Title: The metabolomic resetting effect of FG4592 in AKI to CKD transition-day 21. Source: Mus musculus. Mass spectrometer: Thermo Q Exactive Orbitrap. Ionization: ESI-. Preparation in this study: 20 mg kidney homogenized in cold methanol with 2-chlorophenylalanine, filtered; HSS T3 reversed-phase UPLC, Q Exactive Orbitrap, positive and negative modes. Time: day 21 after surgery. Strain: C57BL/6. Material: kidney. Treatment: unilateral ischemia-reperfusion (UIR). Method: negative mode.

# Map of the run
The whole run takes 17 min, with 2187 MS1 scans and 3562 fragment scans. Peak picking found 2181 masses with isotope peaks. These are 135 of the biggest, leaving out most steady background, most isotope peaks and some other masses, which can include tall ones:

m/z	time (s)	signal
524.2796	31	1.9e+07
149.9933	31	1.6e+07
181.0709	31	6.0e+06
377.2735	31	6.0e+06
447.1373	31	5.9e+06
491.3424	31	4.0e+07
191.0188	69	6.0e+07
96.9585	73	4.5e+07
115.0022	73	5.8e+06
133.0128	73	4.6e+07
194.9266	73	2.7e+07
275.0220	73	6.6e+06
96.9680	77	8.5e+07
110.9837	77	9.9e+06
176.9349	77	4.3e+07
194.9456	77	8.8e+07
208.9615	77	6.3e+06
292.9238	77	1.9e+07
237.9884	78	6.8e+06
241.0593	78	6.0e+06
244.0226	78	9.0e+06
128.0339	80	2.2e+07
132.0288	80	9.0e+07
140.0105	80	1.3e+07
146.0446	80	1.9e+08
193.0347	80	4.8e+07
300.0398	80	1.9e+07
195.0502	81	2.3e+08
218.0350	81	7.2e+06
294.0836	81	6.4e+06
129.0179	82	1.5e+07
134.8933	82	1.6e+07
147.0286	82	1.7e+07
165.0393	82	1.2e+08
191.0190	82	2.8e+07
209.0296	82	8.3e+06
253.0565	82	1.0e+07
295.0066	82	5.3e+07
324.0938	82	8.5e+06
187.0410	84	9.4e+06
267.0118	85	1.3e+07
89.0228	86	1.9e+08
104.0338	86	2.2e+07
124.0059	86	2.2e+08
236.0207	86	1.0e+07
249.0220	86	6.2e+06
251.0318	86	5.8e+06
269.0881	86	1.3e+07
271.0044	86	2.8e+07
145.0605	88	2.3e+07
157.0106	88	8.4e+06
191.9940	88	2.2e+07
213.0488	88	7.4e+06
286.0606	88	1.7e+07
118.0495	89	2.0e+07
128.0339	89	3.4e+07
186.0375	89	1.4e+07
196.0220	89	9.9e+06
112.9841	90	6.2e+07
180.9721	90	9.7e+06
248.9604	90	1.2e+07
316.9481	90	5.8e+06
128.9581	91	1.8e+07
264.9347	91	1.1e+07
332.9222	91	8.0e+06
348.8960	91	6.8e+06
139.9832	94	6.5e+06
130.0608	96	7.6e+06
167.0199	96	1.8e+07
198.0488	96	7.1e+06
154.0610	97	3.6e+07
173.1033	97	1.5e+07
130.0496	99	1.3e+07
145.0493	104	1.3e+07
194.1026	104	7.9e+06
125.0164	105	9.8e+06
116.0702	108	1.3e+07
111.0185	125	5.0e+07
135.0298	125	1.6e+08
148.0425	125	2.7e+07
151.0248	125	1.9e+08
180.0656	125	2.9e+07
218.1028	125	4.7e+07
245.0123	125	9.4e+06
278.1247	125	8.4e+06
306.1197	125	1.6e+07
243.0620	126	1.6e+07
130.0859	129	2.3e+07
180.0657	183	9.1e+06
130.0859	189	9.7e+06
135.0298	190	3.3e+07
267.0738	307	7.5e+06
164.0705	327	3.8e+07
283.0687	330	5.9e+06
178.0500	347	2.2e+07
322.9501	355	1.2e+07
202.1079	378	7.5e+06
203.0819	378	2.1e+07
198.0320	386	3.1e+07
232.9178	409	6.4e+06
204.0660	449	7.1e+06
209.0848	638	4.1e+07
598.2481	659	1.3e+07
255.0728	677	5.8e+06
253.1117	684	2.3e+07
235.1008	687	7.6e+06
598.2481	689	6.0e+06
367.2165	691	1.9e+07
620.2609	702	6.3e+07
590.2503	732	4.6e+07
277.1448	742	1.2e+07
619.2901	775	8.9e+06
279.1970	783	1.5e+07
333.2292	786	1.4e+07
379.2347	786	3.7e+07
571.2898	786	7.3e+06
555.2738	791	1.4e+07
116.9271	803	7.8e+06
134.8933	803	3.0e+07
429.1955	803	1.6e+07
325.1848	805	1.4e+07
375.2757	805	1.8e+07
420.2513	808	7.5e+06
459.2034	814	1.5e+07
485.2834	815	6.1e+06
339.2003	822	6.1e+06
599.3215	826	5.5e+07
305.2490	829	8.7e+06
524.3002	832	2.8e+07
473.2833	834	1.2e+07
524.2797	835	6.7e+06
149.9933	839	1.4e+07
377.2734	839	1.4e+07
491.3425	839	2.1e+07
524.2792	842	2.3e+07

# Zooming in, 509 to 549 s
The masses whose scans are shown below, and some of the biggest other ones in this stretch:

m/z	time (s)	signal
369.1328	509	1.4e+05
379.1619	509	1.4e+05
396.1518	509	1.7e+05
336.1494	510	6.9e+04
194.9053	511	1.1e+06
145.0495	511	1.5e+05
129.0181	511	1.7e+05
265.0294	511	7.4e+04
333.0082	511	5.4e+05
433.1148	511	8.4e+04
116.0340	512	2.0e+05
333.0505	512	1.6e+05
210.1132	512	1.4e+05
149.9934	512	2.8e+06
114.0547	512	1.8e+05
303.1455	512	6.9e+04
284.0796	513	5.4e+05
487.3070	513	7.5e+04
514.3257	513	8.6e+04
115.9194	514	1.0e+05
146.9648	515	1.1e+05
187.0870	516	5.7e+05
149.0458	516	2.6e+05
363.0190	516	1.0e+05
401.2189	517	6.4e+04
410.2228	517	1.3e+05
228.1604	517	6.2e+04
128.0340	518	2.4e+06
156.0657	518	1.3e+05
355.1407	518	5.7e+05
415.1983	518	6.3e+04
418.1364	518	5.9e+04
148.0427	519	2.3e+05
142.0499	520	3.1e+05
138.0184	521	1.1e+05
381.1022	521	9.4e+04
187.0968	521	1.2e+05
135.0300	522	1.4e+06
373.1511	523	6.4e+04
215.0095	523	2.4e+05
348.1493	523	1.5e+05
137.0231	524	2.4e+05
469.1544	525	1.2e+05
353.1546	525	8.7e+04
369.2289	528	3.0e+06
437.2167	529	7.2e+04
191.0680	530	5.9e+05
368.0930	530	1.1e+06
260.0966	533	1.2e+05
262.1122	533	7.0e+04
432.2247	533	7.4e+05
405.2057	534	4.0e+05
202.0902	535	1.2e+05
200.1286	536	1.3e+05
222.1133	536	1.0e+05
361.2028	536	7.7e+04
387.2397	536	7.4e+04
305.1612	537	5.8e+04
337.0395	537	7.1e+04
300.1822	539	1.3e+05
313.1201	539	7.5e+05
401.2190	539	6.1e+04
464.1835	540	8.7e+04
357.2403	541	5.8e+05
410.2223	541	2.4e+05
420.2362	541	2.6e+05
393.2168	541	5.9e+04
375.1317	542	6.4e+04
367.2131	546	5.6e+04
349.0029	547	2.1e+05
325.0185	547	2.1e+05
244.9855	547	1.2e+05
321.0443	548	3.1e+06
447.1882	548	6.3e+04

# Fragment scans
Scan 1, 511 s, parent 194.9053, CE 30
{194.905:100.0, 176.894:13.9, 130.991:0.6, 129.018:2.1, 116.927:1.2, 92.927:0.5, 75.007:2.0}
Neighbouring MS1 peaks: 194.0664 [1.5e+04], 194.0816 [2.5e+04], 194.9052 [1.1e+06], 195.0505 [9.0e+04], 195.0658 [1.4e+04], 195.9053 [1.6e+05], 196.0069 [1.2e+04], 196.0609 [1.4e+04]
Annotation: Reads as inorganic or metal-containing ion. Confidence 0.80.

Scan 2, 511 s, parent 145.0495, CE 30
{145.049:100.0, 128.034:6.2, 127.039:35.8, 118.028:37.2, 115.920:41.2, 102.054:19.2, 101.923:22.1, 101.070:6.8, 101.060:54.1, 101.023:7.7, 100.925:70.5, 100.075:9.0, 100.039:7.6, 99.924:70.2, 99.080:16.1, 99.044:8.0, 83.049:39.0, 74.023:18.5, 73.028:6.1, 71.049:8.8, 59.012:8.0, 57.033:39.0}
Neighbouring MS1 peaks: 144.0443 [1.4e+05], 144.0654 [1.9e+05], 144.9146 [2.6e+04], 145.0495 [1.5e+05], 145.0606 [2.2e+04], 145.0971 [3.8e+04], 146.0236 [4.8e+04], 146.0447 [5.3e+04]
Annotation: Tentative composition C6H9O4-. This ion alone may not settle the call. The spectrum may be mixed.

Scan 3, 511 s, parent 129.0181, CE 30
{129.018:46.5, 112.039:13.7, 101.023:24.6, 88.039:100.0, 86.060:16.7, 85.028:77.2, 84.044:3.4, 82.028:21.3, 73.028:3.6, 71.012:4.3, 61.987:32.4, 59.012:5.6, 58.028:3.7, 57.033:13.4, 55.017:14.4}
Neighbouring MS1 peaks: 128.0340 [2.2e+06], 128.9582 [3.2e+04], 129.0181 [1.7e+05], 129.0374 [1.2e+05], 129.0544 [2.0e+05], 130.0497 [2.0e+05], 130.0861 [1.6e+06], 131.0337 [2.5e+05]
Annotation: Tentative composition C5H5O4-. May be an in-source fragment. The spectrum may be mixed.

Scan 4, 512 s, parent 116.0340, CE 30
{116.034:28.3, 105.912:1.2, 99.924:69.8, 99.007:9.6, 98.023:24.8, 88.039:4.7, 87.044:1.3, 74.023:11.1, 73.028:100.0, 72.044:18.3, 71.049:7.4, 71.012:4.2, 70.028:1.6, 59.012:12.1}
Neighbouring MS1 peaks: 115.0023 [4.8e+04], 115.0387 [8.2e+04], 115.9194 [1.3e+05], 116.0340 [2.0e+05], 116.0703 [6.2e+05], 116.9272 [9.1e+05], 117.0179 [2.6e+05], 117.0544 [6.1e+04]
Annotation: Losses from the precursor: HNCO to 73.028. By mass alone: 74.023 C2H4NO2-, 73.028 C3H5O2-, 72.044 C3H6NO-, 59.012 C2H3O2-. The spectrum may be mixed.

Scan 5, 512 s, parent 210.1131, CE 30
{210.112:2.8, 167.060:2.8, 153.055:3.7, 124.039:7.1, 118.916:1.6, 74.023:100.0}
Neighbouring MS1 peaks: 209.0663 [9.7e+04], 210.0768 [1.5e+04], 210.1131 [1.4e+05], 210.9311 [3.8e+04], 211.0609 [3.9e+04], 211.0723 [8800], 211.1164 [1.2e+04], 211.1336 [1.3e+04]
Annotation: Likely formula C11H17NO3 ([M-H]-, ion C11H16NO3-). Confidence 0.74. Class: Carboxylic acids and derivatives.
Peaks:
74.023 = C2H4NO2-
124.039 = C6H6NO2-
210.112 = C11H16NO3- precursor

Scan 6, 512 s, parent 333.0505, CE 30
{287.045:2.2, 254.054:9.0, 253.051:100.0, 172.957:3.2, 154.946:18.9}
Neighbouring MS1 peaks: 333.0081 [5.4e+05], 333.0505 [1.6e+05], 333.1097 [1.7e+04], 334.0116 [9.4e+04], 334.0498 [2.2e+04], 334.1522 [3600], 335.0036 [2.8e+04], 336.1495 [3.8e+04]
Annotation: Reads as inorganic or metal-containing ion. This scan alone may not settle the call. Confidence 0.75. The spectrum may be mixed.

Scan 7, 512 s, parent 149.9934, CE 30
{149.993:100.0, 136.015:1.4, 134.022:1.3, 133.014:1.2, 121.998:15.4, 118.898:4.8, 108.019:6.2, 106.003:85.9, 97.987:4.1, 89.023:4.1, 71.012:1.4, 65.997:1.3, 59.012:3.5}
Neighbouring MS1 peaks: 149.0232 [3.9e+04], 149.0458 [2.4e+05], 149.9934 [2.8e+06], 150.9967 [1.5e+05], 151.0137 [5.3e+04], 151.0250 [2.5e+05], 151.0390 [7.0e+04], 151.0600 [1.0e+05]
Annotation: Likely formula C5HN3O3 ([M-H]-, ion C5N3O3-). Confidence 0.86.
Candidates for C5HN3O3 [M-H]-, with the chance of each:
[1,3]oxazolo[5,4-d]pyrimidine-2,5-dione, O=C1N=CC2=NC(=O)OC2=N1, p=6%
[1,2]oxazolo[3,4-d]pyridazine-3,7-dione, O=C1N=NC=C2C(=O)ON=C12, p=5%
something else, p=89%
Peaks:
106.003 = C4N3O-
121.998 = C4N3O2-
149.993 = C5N3O3- precursor

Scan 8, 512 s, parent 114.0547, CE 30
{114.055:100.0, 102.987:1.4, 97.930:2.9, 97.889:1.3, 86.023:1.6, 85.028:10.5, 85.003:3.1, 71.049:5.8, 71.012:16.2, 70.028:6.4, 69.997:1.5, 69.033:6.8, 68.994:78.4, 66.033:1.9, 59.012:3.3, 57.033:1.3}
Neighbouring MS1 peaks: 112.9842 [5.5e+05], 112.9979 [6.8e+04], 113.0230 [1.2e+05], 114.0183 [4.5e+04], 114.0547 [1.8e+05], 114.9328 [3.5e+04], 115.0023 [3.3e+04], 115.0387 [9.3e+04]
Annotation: Likely formula C5H9NO2 ([M-H]-, ion C5H8NO2-).

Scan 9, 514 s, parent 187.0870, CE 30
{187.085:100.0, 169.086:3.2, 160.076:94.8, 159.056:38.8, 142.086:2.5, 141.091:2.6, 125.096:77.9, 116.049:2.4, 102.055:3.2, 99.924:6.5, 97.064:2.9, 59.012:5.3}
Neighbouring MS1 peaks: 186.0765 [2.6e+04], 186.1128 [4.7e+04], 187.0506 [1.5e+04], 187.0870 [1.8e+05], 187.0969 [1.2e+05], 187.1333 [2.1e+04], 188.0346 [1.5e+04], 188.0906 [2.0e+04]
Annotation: Tentative composition C11H11N2O-. Confidence 0.50. The spectrum may be mixed.
Peaks:
159.056 = C9H7N2O-
160.076 = C10H10NO-
187.085 = C11H11N2O- precursor

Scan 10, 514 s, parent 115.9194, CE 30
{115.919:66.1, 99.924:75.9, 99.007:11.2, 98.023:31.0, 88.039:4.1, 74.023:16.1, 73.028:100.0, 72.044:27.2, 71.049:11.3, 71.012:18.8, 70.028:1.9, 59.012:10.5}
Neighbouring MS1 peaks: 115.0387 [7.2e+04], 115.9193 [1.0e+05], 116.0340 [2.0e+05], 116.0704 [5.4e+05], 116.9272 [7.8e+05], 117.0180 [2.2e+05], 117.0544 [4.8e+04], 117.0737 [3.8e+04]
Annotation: Not annotated. The spectrum may be mixed.

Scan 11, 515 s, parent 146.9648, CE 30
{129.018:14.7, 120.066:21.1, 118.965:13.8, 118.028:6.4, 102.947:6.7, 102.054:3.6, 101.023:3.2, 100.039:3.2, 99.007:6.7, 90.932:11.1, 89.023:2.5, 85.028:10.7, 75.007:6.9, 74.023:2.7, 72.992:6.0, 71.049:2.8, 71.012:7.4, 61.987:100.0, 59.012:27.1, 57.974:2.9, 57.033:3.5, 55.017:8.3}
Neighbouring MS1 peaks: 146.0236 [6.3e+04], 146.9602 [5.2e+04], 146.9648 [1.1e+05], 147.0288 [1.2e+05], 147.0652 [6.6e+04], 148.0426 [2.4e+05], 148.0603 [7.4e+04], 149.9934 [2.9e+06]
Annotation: Not annotated. The spectrum may be mixed.

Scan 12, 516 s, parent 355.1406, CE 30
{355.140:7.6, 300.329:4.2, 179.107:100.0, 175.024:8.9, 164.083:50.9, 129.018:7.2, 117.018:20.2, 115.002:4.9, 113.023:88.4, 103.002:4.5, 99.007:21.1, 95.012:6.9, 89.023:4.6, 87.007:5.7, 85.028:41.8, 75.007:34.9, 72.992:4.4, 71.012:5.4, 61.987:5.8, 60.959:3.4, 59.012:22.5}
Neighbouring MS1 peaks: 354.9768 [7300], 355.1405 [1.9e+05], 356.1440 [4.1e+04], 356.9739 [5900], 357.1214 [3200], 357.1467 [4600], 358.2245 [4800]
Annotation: Losses from the precursor: C6H8O6 to 179.107. By mass alone: 87.007 C3H3O3-, 75.007 C2H3O3-, 71.012 C3H3O2-, 59.012 C2H3O2-. Ranked ion formulas (unconfirmed): C18H19N4O4- 0.38; C17H23O8- 0.31.

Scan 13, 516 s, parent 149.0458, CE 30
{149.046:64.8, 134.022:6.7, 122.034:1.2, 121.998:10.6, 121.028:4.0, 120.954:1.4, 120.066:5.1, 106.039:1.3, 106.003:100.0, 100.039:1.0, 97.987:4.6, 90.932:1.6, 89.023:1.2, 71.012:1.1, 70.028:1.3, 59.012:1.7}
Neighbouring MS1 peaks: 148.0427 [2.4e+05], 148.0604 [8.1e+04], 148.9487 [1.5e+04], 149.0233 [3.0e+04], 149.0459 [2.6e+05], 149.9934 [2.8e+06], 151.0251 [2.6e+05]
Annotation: Tentative composition C6H5N4O-. Confidence 0.64.
Peaks:
106.003 = C4N3O-
149.046 = C6H5N4O- precursor

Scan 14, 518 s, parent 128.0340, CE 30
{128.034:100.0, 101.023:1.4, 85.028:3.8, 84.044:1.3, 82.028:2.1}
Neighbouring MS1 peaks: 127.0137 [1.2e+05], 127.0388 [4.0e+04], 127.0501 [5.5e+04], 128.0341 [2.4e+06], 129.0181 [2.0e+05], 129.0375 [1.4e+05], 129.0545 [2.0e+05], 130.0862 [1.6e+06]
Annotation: Tentative composition C5H6NO3-. This scan alone may not settle the call. Confidence 0.90.
Peaks:
82.028 = C4H4NO-
84.044 = C4H6NO-
85.028 = C4H5O2-
101.023 = C4H5O3-
128.034 = C5H6NO3- precursor

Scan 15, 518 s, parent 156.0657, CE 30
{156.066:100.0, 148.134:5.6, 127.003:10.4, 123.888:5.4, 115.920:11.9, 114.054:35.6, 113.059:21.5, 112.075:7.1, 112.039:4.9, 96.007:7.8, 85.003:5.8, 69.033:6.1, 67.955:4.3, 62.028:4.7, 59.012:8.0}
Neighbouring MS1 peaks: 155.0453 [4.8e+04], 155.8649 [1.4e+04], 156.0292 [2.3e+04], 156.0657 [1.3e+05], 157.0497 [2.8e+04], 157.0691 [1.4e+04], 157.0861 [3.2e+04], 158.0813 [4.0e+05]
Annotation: Tentative composition C7H10NO3-. Confidence 0.64.
Peaks:
59.012 = C2H3O2-
69.033 = C4H5O-
96.007 = C4H2NO2-
112.039 = C5H6NO2-
112.075 = C6H10NO-
113.059 = C6H9O2-
114.054 = C5H8NO2-
156.066 = C7H10NO3- precursor

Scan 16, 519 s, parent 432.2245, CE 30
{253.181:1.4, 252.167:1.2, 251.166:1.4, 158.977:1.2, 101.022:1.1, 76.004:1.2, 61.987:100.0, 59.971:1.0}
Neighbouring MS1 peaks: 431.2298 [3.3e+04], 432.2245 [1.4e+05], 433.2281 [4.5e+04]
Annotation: Ranked ion formulas (unconfirmed): C20H34NO9- 0.28.

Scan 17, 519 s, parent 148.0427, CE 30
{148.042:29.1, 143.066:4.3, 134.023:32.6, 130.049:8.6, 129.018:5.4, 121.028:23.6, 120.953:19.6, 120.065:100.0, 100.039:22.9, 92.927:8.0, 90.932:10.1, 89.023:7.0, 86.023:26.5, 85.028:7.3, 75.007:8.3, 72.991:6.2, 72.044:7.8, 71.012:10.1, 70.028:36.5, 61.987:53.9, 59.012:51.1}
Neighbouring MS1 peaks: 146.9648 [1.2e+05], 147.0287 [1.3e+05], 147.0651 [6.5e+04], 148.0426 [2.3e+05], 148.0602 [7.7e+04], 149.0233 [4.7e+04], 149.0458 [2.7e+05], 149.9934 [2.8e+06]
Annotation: Losses from the precursor: CH4S to 100.039. By mass alone: 86.023 C3H4NO2-, 72.044 C3H6NO-, 71.012 C3H3O2-, 70.028 C3H4NO-, 59.012 C2H3O2-.

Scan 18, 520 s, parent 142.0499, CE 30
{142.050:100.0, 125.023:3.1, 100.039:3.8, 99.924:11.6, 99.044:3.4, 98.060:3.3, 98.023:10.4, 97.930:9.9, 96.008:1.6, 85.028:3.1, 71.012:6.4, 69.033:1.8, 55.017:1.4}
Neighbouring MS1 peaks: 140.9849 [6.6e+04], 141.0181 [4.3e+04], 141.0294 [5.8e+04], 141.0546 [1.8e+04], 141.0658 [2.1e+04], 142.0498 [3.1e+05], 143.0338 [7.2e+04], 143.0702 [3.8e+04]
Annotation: Tentative composition C6H8NO3-. Confidence 0.89.
Peaks:
55.017 = C3H3O-
69.033 = C4H5O-
71.012 = C3H3O2-
85.028 = C4H5O2-
96.008 = C4H2NO2-
98.023 = C4H4NO2-
98.060 = C5H8NO-
99.044 = C5H7O2-
100.039 = C4H6NO2-
125.023 = C6H5O3-
142.050 = C6H8NO3- precursor

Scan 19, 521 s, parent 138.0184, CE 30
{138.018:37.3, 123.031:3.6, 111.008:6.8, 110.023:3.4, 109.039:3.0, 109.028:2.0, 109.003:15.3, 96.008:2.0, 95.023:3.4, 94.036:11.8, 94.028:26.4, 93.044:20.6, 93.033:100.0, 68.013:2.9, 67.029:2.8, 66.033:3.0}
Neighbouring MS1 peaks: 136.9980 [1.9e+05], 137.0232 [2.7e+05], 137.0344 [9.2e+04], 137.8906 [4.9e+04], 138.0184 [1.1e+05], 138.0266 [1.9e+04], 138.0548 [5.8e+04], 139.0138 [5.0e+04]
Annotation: Ion formula C6H4NO3-; adduct and structure open. The spectrum may be mixed.

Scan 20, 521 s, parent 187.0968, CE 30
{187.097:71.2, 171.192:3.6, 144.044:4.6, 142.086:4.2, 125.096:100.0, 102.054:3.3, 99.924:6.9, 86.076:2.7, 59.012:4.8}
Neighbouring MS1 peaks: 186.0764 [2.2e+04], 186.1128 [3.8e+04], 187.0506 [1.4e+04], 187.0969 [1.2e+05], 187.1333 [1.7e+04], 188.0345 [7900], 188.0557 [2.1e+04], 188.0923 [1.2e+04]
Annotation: [M-H]- of C9H16O4; best candidate, uncertain: Azelaic acid, O=C(O)CCCCCCCC(=O)O. Confidence 0.54.
Candidates for C9H16O4 [M-H]-, with the chance of each:
Azelaic acid, O=C(O)CCCCCCCC(=O)O, p=54%
3-ethylheptanedioic acid, CCC(CCCC(=O)O)CC(=O)O, p=6%
3,4-dimethylheptanedioic acid, CC(CCC(=O)O)C(C)CC(=O)O, p=5%
something else, p=35%
Peaks:
59.012 = C2H3O2-
125.096 = C8H13O-
187.097 = C9H15O4- precursor

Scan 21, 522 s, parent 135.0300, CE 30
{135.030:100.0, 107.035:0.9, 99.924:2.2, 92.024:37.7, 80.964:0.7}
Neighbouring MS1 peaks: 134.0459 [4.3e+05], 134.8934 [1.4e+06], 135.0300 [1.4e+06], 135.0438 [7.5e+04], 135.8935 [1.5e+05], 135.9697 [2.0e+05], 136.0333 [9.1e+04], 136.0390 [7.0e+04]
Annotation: Ion formula C5H3N4O-; adduct and structure open. This scan alone may not settle the call. Confidence 0.90. The spectrum may be mixed.
Peaks:
92.024 = C4H2N3-
135.030 = C5H3N4O- precursor

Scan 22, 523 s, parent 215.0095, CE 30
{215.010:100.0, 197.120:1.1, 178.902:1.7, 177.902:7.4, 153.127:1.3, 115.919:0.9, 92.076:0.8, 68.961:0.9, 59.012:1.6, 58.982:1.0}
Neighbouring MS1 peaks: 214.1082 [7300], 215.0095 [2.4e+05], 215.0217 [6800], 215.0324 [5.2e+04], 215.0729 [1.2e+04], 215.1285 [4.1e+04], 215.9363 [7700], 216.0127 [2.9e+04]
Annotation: Reads as inorganic or metal-containing ion. Confidence 0.80.

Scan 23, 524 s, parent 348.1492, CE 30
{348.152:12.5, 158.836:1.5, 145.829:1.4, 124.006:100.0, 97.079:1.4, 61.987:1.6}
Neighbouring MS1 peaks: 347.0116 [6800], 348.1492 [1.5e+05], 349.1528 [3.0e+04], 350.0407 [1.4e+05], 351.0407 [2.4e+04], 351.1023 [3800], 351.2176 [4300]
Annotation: Ranked ion formulas (unconfirmed): C15H26NO6S- 0.13.

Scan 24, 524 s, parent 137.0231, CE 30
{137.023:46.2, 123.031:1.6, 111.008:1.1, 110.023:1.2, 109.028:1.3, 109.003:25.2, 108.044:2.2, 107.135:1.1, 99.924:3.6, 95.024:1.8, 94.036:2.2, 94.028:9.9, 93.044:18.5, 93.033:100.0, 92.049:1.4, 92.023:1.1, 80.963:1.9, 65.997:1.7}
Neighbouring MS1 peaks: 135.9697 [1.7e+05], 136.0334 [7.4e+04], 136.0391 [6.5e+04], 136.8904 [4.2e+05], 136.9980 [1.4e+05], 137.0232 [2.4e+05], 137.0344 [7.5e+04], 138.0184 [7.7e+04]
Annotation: Losses from the precursor: CO2 to 93.033. Ranked ion formulas (unconfirmed): C7H5O3- 0.69. If right, neutral C7H6O3, [M-H]-. The spectrum may be mixed.

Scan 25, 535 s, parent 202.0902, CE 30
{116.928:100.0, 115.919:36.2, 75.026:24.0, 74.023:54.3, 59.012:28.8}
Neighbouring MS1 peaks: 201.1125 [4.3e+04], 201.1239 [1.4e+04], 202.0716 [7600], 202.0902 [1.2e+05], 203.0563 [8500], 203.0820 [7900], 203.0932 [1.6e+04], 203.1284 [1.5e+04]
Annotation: By mass alone: 74.023 C2H4NO2-, 59.012 C2H3O2-.

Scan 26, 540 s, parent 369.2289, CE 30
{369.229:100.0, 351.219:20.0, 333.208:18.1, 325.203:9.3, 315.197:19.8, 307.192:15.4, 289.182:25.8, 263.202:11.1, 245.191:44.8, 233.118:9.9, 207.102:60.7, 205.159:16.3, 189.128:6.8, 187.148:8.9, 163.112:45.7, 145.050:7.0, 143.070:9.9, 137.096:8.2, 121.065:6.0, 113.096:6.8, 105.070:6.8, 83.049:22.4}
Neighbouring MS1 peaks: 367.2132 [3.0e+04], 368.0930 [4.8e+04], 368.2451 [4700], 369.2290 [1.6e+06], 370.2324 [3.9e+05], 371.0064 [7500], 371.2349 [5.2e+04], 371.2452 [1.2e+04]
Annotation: 6-keto-PGF1a, C20H34O6, [M-H]-, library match (level 2). SMILES CCCCCC(O)C=CC1C(O)CC(O)C1CC(=O)CCCCC(=O)O. (Lipids and lipid-like molecules > Fatty Acyls).
Peaks:
83.049 = C5H7O-
105.070 = C8H9-
113.096 = C7H13O-
121.065 = C8H9O-
137.096 = C9H13O-
143.070 = C7H11O3-
163.112 = C11H15O-
187.148 = C14H19-
189.128 = C13H17O-
205.159 = C14H21O-
207.102 = C12H15O3-
245.191 = C17H25O-
263.202 = C17H27O2-
307.192 = C18H27O4-
315.197 = C20H27O3-
333.208 = C20H29O4-
351.219 = C20H31O5-
369.229 = C20H33O6- precursor

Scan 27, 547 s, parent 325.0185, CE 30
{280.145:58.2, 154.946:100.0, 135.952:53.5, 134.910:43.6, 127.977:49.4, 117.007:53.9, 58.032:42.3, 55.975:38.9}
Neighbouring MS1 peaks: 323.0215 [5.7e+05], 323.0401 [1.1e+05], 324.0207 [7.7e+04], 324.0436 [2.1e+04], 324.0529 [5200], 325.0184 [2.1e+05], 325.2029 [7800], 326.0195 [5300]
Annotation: Reads as inorganic or metal-containing ion. Confidence 0.65.

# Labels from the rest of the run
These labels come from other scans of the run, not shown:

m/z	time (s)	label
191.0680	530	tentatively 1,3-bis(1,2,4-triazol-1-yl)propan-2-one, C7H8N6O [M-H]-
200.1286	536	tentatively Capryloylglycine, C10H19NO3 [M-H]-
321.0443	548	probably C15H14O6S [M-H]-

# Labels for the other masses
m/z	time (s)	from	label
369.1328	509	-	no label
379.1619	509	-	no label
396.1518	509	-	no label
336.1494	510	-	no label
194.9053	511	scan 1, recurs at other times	probably an inorganic or metal-containing ion (perhaps background, or a peak's tail)
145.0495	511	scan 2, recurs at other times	tentatively C6H9O4- (the spectrum may be mixed) (perhaps background, or a peak's tail)
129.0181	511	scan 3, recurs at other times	tentatively C5H5O4- (the spectrum may be mixed) (perhaps background, or a peak's tail)
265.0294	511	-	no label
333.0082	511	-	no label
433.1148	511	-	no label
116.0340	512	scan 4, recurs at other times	no label (perhaps background, or a peak's tail)
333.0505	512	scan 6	probably an inorganic or metal-containing ion
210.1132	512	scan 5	probably C11H17NO3 [M-H]-
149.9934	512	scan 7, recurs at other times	probably C5HN3O3 [M-H]- (perhaps background, or a peak's tail)
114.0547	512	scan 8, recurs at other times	probably C5H9NO2 [M-H]- (perhaps background, or a peak's tail)
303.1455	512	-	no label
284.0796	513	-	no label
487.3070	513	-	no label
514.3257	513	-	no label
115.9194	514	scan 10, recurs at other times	no label (perhaps background, or a peak's tail)
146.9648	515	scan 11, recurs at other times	no label (perhaps background, or a peak's tail)
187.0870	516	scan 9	tentatively C11H11N2O- (the spectrum may be mixed)
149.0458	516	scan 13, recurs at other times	tentatively C6H5N4O- (perhaps background, or a peak's tail)
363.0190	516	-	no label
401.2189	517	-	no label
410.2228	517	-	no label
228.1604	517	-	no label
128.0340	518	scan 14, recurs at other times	tentatively C5H6NO3- (perhaps background, or a peak's tail)
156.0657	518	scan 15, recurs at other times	tentatively C7H10NO3- (perhaps background, or a peak's tail)
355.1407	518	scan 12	no label
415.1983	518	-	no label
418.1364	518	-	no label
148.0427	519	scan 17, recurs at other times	no label (perhaps background, or a peak's tail)
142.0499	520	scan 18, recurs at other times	tentatively C6H8NO3- (perhaps background, or a peak's tail)
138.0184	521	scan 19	probably C6H4NO3- (the spectrum may be mixed)
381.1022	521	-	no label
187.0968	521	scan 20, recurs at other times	tentatively Azelaic acid, C9H16O4 [M-H]- (perhaps background, or a peak's tail)
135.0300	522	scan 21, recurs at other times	probably C5H3N4O- (the spectrum may be mixed) (perhaps background, or a peak's tail)
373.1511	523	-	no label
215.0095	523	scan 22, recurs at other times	probably an inorganic or metal-containing ion (perhaps background, or a peak's tail)
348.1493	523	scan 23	no label
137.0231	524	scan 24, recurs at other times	no label (perhaps background, or a peak's tail)
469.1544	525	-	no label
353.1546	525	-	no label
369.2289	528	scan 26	putatively 6-keto-PGF1a, C20H34O6 [M-H]-
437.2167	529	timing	probably [M-H+HCOONa]- of the molecule that gives 369.2289 (putatively 6-keto-PGF1a)
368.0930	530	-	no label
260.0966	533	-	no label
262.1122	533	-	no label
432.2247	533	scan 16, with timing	probably [M+NO3]- of the molecule that gives 369.2289 (putatively 6-keto-PGF1a)
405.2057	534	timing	probably [M+Cl]- of the molecule that gives 369.2289 (putatively 6-keto-PGF1a)
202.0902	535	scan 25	no label
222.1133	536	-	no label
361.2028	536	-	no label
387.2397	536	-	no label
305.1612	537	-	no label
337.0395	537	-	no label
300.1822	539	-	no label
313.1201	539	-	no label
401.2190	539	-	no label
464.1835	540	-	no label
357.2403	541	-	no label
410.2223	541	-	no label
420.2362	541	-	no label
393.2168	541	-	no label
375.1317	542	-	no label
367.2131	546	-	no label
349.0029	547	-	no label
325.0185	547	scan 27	probably an inorganic or metal-containing ion
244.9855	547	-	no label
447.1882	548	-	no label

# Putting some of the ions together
- At 528 s, 4 masses probably come from one molecule, putatively 6-keto-PGF1a (C20H34O6): 369.2289 [M-H]-, 405.2057 [M+Cl]-, 432.2247 [M+NO3]- and 437.2167 [M-H+HCOONa]-.